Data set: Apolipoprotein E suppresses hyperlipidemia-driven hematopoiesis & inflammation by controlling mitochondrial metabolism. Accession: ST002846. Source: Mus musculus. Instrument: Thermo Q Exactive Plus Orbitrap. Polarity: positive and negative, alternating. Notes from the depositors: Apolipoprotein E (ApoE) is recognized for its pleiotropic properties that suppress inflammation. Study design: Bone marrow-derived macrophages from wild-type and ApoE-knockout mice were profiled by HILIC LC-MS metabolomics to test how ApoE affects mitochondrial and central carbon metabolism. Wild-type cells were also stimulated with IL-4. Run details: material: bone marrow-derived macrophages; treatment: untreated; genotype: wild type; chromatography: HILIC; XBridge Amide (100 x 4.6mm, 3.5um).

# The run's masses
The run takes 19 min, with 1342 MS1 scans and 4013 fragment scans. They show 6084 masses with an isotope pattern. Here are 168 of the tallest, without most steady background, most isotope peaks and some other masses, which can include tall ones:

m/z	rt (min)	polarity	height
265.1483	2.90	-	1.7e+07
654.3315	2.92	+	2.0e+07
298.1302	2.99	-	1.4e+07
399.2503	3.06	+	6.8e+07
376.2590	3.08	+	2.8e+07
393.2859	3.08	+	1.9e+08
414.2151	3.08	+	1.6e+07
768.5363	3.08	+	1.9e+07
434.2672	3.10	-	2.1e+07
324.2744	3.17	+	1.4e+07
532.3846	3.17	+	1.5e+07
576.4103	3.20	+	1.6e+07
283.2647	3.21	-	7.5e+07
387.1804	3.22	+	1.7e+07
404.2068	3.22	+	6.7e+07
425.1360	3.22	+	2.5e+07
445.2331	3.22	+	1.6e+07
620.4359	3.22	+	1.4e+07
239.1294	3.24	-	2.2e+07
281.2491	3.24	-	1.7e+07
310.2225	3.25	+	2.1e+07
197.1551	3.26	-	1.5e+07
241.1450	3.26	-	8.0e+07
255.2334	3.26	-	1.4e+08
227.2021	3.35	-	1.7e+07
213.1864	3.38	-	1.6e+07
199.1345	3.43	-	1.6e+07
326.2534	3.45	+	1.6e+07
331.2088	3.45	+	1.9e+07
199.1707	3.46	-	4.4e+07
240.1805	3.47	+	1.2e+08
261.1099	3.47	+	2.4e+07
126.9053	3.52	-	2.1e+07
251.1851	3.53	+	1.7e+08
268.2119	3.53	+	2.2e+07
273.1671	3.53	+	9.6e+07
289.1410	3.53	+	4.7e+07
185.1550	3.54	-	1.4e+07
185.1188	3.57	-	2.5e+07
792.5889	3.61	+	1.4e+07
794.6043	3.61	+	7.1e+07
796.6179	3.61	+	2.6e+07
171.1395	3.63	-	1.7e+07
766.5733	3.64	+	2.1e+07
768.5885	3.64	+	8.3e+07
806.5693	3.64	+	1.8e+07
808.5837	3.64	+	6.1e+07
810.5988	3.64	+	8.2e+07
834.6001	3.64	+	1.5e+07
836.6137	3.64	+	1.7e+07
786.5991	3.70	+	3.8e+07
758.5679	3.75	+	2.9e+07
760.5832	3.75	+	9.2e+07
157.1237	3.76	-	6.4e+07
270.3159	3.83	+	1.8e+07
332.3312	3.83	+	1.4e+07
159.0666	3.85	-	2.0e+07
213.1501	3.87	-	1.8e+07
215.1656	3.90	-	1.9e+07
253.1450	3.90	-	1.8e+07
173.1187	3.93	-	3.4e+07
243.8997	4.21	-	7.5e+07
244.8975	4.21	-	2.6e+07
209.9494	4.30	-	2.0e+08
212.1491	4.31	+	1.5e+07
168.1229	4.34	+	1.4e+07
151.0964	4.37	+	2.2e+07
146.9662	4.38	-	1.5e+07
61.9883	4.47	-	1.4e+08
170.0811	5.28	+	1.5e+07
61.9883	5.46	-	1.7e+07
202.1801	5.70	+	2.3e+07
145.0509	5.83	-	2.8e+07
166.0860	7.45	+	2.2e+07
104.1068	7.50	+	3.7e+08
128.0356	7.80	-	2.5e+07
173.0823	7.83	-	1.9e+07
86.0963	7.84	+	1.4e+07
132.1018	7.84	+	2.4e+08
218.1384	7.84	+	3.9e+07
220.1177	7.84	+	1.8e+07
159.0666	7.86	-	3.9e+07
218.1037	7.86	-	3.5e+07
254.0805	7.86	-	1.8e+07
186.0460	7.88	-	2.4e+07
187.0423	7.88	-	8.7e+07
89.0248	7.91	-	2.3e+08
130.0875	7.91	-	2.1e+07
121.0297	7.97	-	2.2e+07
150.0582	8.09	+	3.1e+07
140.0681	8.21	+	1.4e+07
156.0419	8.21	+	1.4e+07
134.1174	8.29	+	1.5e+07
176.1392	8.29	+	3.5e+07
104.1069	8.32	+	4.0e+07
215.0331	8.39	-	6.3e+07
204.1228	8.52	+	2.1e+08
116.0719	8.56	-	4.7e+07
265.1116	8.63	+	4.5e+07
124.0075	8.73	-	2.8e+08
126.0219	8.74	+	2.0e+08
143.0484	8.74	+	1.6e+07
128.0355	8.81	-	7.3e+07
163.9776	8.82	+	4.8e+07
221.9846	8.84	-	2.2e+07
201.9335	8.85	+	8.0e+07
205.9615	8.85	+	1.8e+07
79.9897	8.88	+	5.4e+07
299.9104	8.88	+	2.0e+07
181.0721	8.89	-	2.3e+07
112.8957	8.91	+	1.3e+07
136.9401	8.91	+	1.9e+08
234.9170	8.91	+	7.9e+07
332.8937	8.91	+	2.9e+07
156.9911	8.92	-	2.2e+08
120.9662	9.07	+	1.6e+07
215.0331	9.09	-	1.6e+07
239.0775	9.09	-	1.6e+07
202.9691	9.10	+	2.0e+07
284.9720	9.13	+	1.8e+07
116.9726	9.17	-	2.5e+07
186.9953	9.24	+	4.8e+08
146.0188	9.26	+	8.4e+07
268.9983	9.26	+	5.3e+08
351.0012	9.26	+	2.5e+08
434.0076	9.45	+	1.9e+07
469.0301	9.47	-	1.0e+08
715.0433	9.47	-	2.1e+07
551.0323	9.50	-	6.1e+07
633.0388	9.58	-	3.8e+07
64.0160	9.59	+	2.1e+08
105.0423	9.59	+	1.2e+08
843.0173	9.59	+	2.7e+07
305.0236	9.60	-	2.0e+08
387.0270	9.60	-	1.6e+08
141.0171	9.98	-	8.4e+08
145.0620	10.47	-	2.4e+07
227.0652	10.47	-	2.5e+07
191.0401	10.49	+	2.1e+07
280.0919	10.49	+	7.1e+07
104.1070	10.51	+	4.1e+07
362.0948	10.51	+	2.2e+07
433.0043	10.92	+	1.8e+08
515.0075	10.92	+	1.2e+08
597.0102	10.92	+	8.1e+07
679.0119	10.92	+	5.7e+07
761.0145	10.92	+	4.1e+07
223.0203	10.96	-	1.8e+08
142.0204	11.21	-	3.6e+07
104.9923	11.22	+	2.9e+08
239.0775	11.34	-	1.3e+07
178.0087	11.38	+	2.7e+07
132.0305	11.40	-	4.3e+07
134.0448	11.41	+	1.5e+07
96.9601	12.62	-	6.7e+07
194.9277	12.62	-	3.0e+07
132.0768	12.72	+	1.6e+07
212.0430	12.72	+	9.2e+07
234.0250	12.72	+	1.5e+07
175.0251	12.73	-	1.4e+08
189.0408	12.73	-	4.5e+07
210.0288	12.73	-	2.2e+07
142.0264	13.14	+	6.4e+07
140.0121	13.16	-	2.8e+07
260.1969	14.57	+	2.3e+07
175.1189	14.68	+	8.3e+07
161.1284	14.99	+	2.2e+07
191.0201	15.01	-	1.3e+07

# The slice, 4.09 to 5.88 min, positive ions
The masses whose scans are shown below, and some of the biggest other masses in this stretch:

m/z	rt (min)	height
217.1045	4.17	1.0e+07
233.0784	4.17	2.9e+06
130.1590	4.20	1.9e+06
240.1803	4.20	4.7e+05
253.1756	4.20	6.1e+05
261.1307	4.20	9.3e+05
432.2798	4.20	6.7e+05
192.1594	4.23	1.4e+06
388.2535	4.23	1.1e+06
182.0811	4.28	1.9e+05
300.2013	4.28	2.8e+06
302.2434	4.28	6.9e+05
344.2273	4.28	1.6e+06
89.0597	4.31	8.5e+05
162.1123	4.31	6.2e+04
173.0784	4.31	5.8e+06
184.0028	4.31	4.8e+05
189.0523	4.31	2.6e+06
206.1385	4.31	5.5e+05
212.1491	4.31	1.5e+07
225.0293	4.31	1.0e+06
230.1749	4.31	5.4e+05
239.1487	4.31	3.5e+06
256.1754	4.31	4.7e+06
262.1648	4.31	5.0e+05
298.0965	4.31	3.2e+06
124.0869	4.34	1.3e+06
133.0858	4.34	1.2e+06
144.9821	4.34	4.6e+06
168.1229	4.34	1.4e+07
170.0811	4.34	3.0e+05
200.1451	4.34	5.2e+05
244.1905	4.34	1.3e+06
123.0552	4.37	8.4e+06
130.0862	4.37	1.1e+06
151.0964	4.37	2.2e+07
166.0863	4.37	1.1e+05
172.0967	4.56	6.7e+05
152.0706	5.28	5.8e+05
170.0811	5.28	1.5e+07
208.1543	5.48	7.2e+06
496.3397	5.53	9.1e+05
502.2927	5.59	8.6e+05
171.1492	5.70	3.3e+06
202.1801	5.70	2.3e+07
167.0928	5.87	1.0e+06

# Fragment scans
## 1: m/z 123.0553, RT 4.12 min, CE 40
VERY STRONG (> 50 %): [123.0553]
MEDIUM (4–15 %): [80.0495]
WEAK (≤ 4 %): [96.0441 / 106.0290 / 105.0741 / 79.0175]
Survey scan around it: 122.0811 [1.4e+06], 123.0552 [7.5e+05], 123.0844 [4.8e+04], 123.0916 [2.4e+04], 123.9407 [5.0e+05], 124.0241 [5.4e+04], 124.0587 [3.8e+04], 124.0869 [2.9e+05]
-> Tentatively Nicotinamide, NC(=O)c1cccnc1 or a related isomer (C6H6N2O, [M+H]+). Likely class: Pyridines and derivatives.
Assigned peaks: m/z 123.0553 C6H7N2O+ (precursor) | m/z 106.0290 C6H4NO+ (NH3 lost) | m/z 96.0441 C5H6NO+ (HCN lost) | m/z 80.0495 C5H6N+ (HNCO lost) | m/z 79.0175 C5H3O+ (CH4N2 lost)
Structure candidates for C6H6N2O [M+H]+, most likely first: Nicotinamide, NC(=O)c1cccnc1 0.45 | Isonicotinamide, NC(=O)c1ccncc1 0.03 | something else 0.52

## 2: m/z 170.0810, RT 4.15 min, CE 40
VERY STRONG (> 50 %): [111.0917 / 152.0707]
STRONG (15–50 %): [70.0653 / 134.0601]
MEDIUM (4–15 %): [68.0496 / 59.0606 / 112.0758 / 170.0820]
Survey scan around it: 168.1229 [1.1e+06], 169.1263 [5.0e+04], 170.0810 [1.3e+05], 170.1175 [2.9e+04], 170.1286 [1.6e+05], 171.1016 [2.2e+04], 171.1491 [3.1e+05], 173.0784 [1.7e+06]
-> The ion is C8H12NO3+. Likely class: Pyridines and derivatives. The spectrum may be mixed.
Assigned peaks: m/z 170.0820 C8H12NO3+ (precursor) | m/z 152.0707 C8H10NO2+ (H2O lost) | m/z 134.0601 C8H8NO+ (2 H2O lost) | m/z 112.0758 C6H10NO+ (C2H2O2 lost) | m/z 70.0653 C4H8N+ (C4H4O3 lost) | m/z 68.0496 C4H6N+ (C4H6O3 lost)

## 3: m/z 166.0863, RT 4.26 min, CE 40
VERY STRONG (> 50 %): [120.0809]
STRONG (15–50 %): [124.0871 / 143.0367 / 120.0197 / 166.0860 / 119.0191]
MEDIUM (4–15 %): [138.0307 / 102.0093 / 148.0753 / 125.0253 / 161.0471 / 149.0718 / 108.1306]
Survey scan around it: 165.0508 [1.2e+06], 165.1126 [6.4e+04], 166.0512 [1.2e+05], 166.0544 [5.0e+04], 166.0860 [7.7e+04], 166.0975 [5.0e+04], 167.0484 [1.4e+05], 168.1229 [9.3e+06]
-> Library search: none. Formula: undetermined. Precursor loses CH2O2 to 120.0809. Low-mass fragments fit 124.0871 C6H10N3+, 120.0809 C8H10N+. The spectrum may be mixed.

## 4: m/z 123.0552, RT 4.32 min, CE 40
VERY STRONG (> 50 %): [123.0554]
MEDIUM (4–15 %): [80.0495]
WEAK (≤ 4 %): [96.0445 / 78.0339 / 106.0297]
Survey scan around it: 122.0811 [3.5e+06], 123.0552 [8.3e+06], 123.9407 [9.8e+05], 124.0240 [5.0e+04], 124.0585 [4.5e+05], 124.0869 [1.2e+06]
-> Likely Nicotinamide, NC(=O)c1cccnc1 or a close isomer (C6H6N2O, [M+H]+). Likely class: Pyridines and derivatives.
Assigned peaks: m/z 123.0554 C6H7N2O+ (precursor) | m/z 106.0297 C6H4NO+ (NH3 lost) | m/z 96.0445 C5H6NO+ (HCN lost) | m/z 80.0495 C5H6N+ (HNCO lost) | m/z 78.0339 C5H4N+ (CH3NO lost)
Structure candidates for C6H6N2O [M+H]+, most likely first: Nicotinamide, NC(=O)c1cccnc1 0.45 | something else 0.55

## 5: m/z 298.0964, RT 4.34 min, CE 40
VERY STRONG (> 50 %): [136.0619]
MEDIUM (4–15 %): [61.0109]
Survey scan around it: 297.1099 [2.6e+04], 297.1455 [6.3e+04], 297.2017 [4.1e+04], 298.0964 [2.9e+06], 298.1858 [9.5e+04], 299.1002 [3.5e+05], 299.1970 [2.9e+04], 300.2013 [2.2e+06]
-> [M+H]+ of 5'-methylthioadenosine (C11H15N5O3S); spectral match. CSCC1OC(n2cnc3c(N)ncnc32)C(O)C1O. Compound class: Nucleosides, nucleotides, and analogues / 5-deoxyribonucleosides.
Assigned peaks: m/z 136.0619 C5H6N5+ protonated adenine | m/z 61.0109 C2H5S+

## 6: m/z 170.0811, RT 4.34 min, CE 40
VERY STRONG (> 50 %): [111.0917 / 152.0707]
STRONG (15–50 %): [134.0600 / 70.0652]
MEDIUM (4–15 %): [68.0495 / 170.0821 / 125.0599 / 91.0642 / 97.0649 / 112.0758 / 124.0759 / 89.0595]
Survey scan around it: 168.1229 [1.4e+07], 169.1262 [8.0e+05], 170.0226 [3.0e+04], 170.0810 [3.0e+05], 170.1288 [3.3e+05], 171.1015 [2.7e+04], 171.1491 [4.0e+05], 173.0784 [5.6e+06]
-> The ion is C8H12NO3+. Likely class: Pyridines and derivatives. The spectrum may be mixed.
Assigned peaks: m/z 170.0821 C8H12NO3+ (precursor) | m/z 152.0707 C8H10NO2+ (H2O lost) | m/z 134.0600 C8H8NO+ (2 H2O lost) | m/z 125.0599 C7H9O2+ (CH3NO lost) | m/z 124.0759 C7H10NO+ (CH2O2 lost) | m/z 112.0758 C6H10NO+ (C2H2O2 lost) | m/z 97.0649 C6H9O+ (C2H3NO2 lost) | m/z 89.0595 C4H9O2+ (C4H3NO lost) | m/z 70.0652 C4H8N+ (C4H4O3 lost) | m/z 68.0495 C4H6N+ (C4H6O3 lost)

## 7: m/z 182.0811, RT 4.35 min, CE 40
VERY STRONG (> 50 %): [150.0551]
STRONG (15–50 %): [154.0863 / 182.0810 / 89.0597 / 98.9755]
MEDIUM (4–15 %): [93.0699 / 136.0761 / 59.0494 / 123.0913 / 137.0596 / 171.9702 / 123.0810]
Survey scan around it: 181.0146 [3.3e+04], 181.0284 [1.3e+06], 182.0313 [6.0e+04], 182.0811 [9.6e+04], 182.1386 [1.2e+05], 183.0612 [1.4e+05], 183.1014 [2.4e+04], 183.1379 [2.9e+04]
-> C9H12NO3+; most likely C9H11NO3 as [M+H]+. No structure assigned. The spectrum may be mixed.
Assigned peaks: m/z 182.0810 C9H12NO3+ (precursor) | m/z 154.0863 C8H12NO2+ (CO lost) | m/z 150.0551 C8H8NO2+ (CH4O lost) | m/z 137.0596 C8H9O2+ (CH3NO lost) | m/z 136.0761 C8H10NO+ (CH2O2 lost) | m/z 123.0810 C8H11O+ (CHNO2 lost) | m/z 93.0699 C7H9+ (C2H3NO3 lost) | m/z 89.0597 C4H9O2+ (C5H3NO lost) | m/z 59.0494 C3H7O+ (C6H5NO2 lost)

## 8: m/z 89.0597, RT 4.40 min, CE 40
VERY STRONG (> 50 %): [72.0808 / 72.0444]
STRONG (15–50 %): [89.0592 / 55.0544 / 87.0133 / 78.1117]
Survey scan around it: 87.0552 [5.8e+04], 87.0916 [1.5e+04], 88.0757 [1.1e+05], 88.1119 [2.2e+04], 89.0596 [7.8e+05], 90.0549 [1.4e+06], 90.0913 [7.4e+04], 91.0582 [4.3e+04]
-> Ion formula probably C4H9O2+. Much of the strong signal is not assigned to this ion.

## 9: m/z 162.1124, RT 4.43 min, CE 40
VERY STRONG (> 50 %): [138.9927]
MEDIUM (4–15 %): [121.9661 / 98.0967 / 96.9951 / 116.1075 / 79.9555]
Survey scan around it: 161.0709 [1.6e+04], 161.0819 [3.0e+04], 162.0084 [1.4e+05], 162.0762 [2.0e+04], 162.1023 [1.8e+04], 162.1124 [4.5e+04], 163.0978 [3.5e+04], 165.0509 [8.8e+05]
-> The ion is C7H16NO3+. Much of the strong signal is not assigned to this ion. The spectrum may be mixed.

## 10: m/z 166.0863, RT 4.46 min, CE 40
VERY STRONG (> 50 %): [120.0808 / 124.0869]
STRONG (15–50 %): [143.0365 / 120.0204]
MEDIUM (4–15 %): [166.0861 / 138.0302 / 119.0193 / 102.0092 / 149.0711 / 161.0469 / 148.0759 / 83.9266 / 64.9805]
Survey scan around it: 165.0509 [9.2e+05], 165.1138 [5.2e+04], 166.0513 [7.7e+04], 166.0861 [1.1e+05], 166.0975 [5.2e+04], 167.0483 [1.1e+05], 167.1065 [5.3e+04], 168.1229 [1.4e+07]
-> [M+H]+ of C9H11NO2, probably Phenylalanine, NC(Cc1ccccc1)C(=O)O. A better scan would help confirm this. The spectrum may be mixed.
Assigned peaks: m/z 166.0861 C9H12NO2+ (precursor) | m/z 148.0759 C9H10NO+ (H2O lost) | m/z 120.0808 C8H10N+ phenylalanine immonium | m/z 120.0204 C7H4O2+•
Structure candidates for C9H11NO2 [M+H]+, most likely first: Phenylalanine, NC(Cc1ccccc1)C(=O)O 0.76 | phenyl-Alanine, CC(Nc1ccccc1)C(=O)O 0.03 | something else 0.21

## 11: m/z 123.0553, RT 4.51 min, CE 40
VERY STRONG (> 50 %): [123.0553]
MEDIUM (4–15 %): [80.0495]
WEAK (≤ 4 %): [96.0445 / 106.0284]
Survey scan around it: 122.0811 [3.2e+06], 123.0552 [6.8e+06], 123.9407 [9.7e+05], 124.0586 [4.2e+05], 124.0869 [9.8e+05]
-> Likely Nicotinamide, NC(=O)c1cccnc1 or a close isomer (C6H6N2O, [M+H]+). Likely class: Pyridines and derivatives.
Assigned peaks: m/z 123.0553 C6H7N2O+ (precursor) | m/z 106.0284 C6H4NO+ (NH3 lost) | m/z 96.0445 C5H6NO+ (HCN lost) | m/z 80.0495 C5H6N+ (HNCO lost)
Structure candidates for C6H6N2O [M+H]+, most likely first: Nicotinamide, NC(=O)c1cccnc1 0.44 | something else 0.56

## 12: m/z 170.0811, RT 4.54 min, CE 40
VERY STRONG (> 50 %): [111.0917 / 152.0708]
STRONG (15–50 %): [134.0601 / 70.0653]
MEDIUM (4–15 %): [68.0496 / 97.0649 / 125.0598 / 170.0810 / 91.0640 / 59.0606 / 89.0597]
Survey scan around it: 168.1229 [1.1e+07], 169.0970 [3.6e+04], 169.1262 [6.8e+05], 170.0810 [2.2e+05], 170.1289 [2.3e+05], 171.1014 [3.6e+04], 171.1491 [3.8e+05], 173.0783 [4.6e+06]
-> The ion is C8H12NO3+. Likely class: Pyridines and derivatives. The spectrum may be mixed.
Assigned peaks: m/z 170.0810 C8H12NO3+ (precursor) | m/z 152.0708 C8H10NO2+ (H2O lost) | m/z 134.0601 C8H8NO+ (2 H2O lost) | m/z 125.0598 C7H9O2+ (CH3NO lost) | m/z 97.0649 C6H9O+ (C2H3NO2 lost) | m/z 89.0597 C4H9O2+ (C4H3NO lost) | m/z 70.0653 C4H8N+ (C4H4O3 lost) | m/z 68.0496 C4H6N+ (C4H6O3 lost)

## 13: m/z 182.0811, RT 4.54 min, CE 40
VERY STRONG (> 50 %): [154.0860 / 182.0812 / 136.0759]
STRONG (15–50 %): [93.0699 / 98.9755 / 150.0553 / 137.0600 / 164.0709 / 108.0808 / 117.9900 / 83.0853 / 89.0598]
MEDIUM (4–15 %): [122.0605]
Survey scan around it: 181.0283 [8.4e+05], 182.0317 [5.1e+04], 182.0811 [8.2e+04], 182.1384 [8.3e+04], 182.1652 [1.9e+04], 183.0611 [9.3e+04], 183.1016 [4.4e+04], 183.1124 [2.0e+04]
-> C9H12NO3+; most likely C9H11NO3 as [M+H]+. No structure assigned. The spectrum may be mixed.
Assigned peaks: m/z 182.0812 C9H12NO3+ (precursor) | m/z 164.0709 C9H10NO2+ (H2O lost) | m/z 154.0860 C8H12NO2+ (CO lost) | m/z 150.0553 C8H8NO2+ (CH4O lost) | m/z 137.0600 C8H9O2+ (CH3NO lost) | m/z 136.0759 C8H10NO+ (CH2O2 lost) | m/z 122.0605 C7H8NO+ (C2H4O2 lost) | m/z 108.0808 C7H10N+ (C2H2O3 lost) | m/z 93.0699 C7H9+ (C2H3NO3 lost) | m/z 89.0598 C4H9O2+ (C5H3NO lost) | m/z 83.0853 C6H11+ (C3HNO3 lost)
Structure candidates for C9H11NO3 [M+H]+, most likely first: CC12C(=O)N=C(O)C1C1CCC2O1 0.15 | 2-(hydroxymethyl)-4,5,6,7-tetrahydroisoindole-1,3-dione, O=C1C2=C(CCCC2)C(=O)N1CO 0.03 | something else 0.82

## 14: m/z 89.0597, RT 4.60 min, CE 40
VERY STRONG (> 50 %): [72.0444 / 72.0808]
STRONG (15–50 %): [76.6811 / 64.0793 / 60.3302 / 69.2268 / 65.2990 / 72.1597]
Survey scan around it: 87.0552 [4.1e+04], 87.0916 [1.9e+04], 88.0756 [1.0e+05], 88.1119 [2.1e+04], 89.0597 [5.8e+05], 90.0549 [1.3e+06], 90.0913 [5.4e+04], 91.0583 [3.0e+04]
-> Ion formula probably C4H9O2+. A better scan would help confirm this. Much of the strong signal is not assigned to this ion.

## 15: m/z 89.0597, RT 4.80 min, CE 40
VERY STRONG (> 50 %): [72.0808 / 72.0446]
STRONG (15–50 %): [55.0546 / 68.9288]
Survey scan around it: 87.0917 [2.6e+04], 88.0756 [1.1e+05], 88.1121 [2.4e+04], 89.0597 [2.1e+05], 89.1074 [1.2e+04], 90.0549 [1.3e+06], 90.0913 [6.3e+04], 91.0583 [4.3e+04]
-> Ion formula probably C4H9O2+. A better scan would help confirm this. Much of the strong signal is not assigned to this ion.

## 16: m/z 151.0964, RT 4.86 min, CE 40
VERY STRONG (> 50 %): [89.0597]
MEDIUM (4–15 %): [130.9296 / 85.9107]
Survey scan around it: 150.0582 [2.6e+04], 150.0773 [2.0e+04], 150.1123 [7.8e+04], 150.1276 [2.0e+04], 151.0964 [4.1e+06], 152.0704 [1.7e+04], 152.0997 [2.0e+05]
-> C6H15O4+; most likely C6H14O4 as [M+H]+. No structure assigned.
Assigned peaks: m/z 89.0597 C4H9O2+ (C2H6O2 lost)
Structure candidates for C6H14O4 [M+H]+, most likely first: Triethylene glycol, OCCOCCOCCO 0.41 | something else 0.59

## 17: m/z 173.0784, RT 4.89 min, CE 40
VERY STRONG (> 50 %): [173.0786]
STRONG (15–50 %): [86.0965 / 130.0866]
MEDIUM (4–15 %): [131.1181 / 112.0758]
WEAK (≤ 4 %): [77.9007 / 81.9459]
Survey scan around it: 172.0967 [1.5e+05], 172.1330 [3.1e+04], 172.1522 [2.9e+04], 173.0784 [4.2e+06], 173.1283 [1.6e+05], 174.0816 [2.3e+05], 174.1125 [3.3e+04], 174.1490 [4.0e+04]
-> Elutes with scan 16, and the two masses fit one molecule, C6H14O4, as [M+H]+ there and [M+Na]+ here. From this scan alone: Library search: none. Formula: undetermined.

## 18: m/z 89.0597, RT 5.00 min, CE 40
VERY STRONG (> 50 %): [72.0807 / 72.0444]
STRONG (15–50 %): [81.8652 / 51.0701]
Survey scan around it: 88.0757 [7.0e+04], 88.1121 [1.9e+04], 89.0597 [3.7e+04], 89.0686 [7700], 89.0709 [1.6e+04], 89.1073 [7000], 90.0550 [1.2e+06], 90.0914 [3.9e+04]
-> Appears at about the same time as scan 16, whose fragments include this mass, so it may be a piece broken off in the ion source. Without that clue: Ion formula probably C4H9O2+. A better scan would help confirm this. Much of the strong signal is not assigned to this ion.

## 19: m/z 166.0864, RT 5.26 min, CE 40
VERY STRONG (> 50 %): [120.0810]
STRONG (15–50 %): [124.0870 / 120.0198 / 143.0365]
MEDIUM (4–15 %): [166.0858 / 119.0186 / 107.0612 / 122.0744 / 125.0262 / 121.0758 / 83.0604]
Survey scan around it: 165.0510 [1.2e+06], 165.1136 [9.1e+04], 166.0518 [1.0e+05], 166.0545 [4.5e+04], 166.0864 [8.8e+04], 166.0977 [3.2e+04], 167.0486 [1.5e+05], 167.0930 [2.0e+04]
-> The ion is C9H12NO2+. A better scan would help confirm this. The spectrum may be mixed.

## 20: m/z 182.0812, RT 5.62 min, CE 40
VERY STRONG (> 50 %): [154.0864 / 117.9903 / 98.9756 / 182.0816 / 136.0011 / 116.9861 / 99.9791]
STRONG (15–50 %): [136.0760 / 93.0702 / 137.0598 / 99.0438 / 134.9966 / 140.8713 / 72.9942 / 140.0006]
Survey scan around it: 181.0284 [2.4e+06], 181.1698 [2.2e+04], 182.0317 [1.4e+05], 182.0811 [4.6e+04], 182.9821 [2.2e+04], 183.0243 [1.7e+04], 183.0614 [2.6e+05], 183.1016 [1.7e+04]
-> Ion formula probably C9H12NO3+. A better scan would help confirm this. Much of the strong signal is not assigned to this ion. The spectrum may be mixed.

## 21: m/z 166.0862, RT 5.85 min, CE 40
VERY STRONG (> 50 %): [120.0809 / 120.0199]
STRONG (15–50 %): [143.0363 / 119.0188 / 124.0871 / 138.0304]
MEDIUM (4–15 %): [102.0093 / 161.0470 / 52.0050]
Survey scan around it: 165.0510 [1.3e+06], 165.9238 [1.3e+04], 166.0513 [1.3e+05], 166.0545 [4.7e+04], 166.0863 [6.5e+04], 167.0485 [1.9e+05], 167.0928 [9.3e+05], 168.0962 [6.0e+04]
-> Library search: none. Formula: undetermined. Precursor loses CH2O2 to 120.0809. Low-mass fragments fit 124.0871 C6H10N3+, 120.0809 C8H10N+. The spectrum may be mixed.

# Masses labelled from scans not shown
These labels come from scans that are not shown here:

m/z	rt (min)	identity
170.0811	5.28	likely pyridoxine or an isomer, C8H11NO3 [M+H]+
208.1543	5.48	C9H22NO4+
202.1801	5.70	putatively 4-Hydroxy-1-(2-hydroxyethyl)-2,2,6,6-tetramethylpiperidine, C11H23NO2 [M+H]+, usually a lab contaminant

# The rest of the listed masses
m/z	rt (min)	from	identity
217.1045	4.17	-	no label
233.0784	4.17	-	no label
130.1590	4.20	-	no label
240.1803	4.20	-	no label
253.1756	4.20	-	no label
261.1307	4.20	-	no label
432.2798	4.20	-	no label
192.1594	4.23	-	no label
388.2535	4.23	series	likely a PEG-type polymer or detergent, one of a series with steps of C2H4O
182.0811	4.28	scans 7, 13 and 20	probably C9H11NO3 [M+H]+ (the spectrum may be mixed)
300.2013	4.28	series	likely a PEG-type polymer or detergent, one of a series with steps of C2H4O
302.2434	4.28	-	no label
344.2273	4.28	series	likely a PEG-type polymer or detergent, one of a series with steps of C2H4O
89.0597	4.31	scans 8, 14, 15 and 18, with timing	C4H9O2+, probably an in-source fragment of the molecule that gives 151.0964 (C6H14O4)
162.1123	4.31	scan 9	probably C7H16NO3+ (the spectrum may be mixed)
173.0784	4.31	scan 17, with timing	probably [M+Na]+ of the molecule that gives 151.0964 (C6H14O4)
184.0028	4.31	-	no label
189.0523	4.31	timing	probably [M+K]+ of the molecule that gives 151.0964 (C6H14O4)
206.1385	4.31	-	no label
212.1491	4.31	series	likely a PEG-type polymer or detergent, one of a series with steps of C2H4O
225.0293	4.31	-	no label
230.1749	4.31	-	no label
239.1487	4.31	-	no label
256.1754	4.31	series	likely a PEG-type polymer or detergent, one of a series with steps of C2H4O
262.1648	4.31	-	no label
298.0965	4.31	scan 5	putatively 5'-methylthioadenosine, C11H15N5O3S [M+H]+
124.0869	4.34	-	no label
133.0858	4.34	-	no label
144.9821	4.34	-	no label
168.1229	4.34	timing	probably [M+NH4]+ of the molecule that gives 151.0964 (C6H14O4)
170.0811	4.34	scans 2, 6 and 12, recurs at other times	C8H12NO3+ (the spectrum may be mixed) (perhaps background, or a peak's tail)
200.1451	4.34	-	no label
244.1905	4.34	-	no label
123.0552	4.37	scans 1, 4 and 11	likely Nicotinamide or an isomer, C6H6N2O [M+H]+
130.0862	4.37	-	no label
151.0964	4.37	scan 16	probably C6H14O4 [M+H]+
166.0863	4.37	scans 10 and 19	likely Phenylalanine, C9H11NO2 [M+H]+ (the spectrum may be mixed)
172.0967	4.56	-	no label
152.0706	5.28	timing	probably [M+H-H2O]+ of the molecule that gives 170.0811 (likely pyridoxine or an isomer)
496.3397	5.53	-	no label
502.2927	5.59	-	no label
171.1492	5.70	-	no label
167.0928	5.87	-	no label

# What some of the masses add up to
- At 4.37 min, 5 masses probably come from one molecule, C6H14O4: 151.0964 [M+H]+, 173.0784 [M+Na]+, 168.1229 [M+NH4]+, 189.0523 [M+K]+ and 89.0597 fragment.
- At 5.28 min, 2 masses probably come from one molecule, likely pyridoxine or an isomer (C8H11NO3): 170.0811 [M+H]+ and 152.0706 [M+H-H2O]+.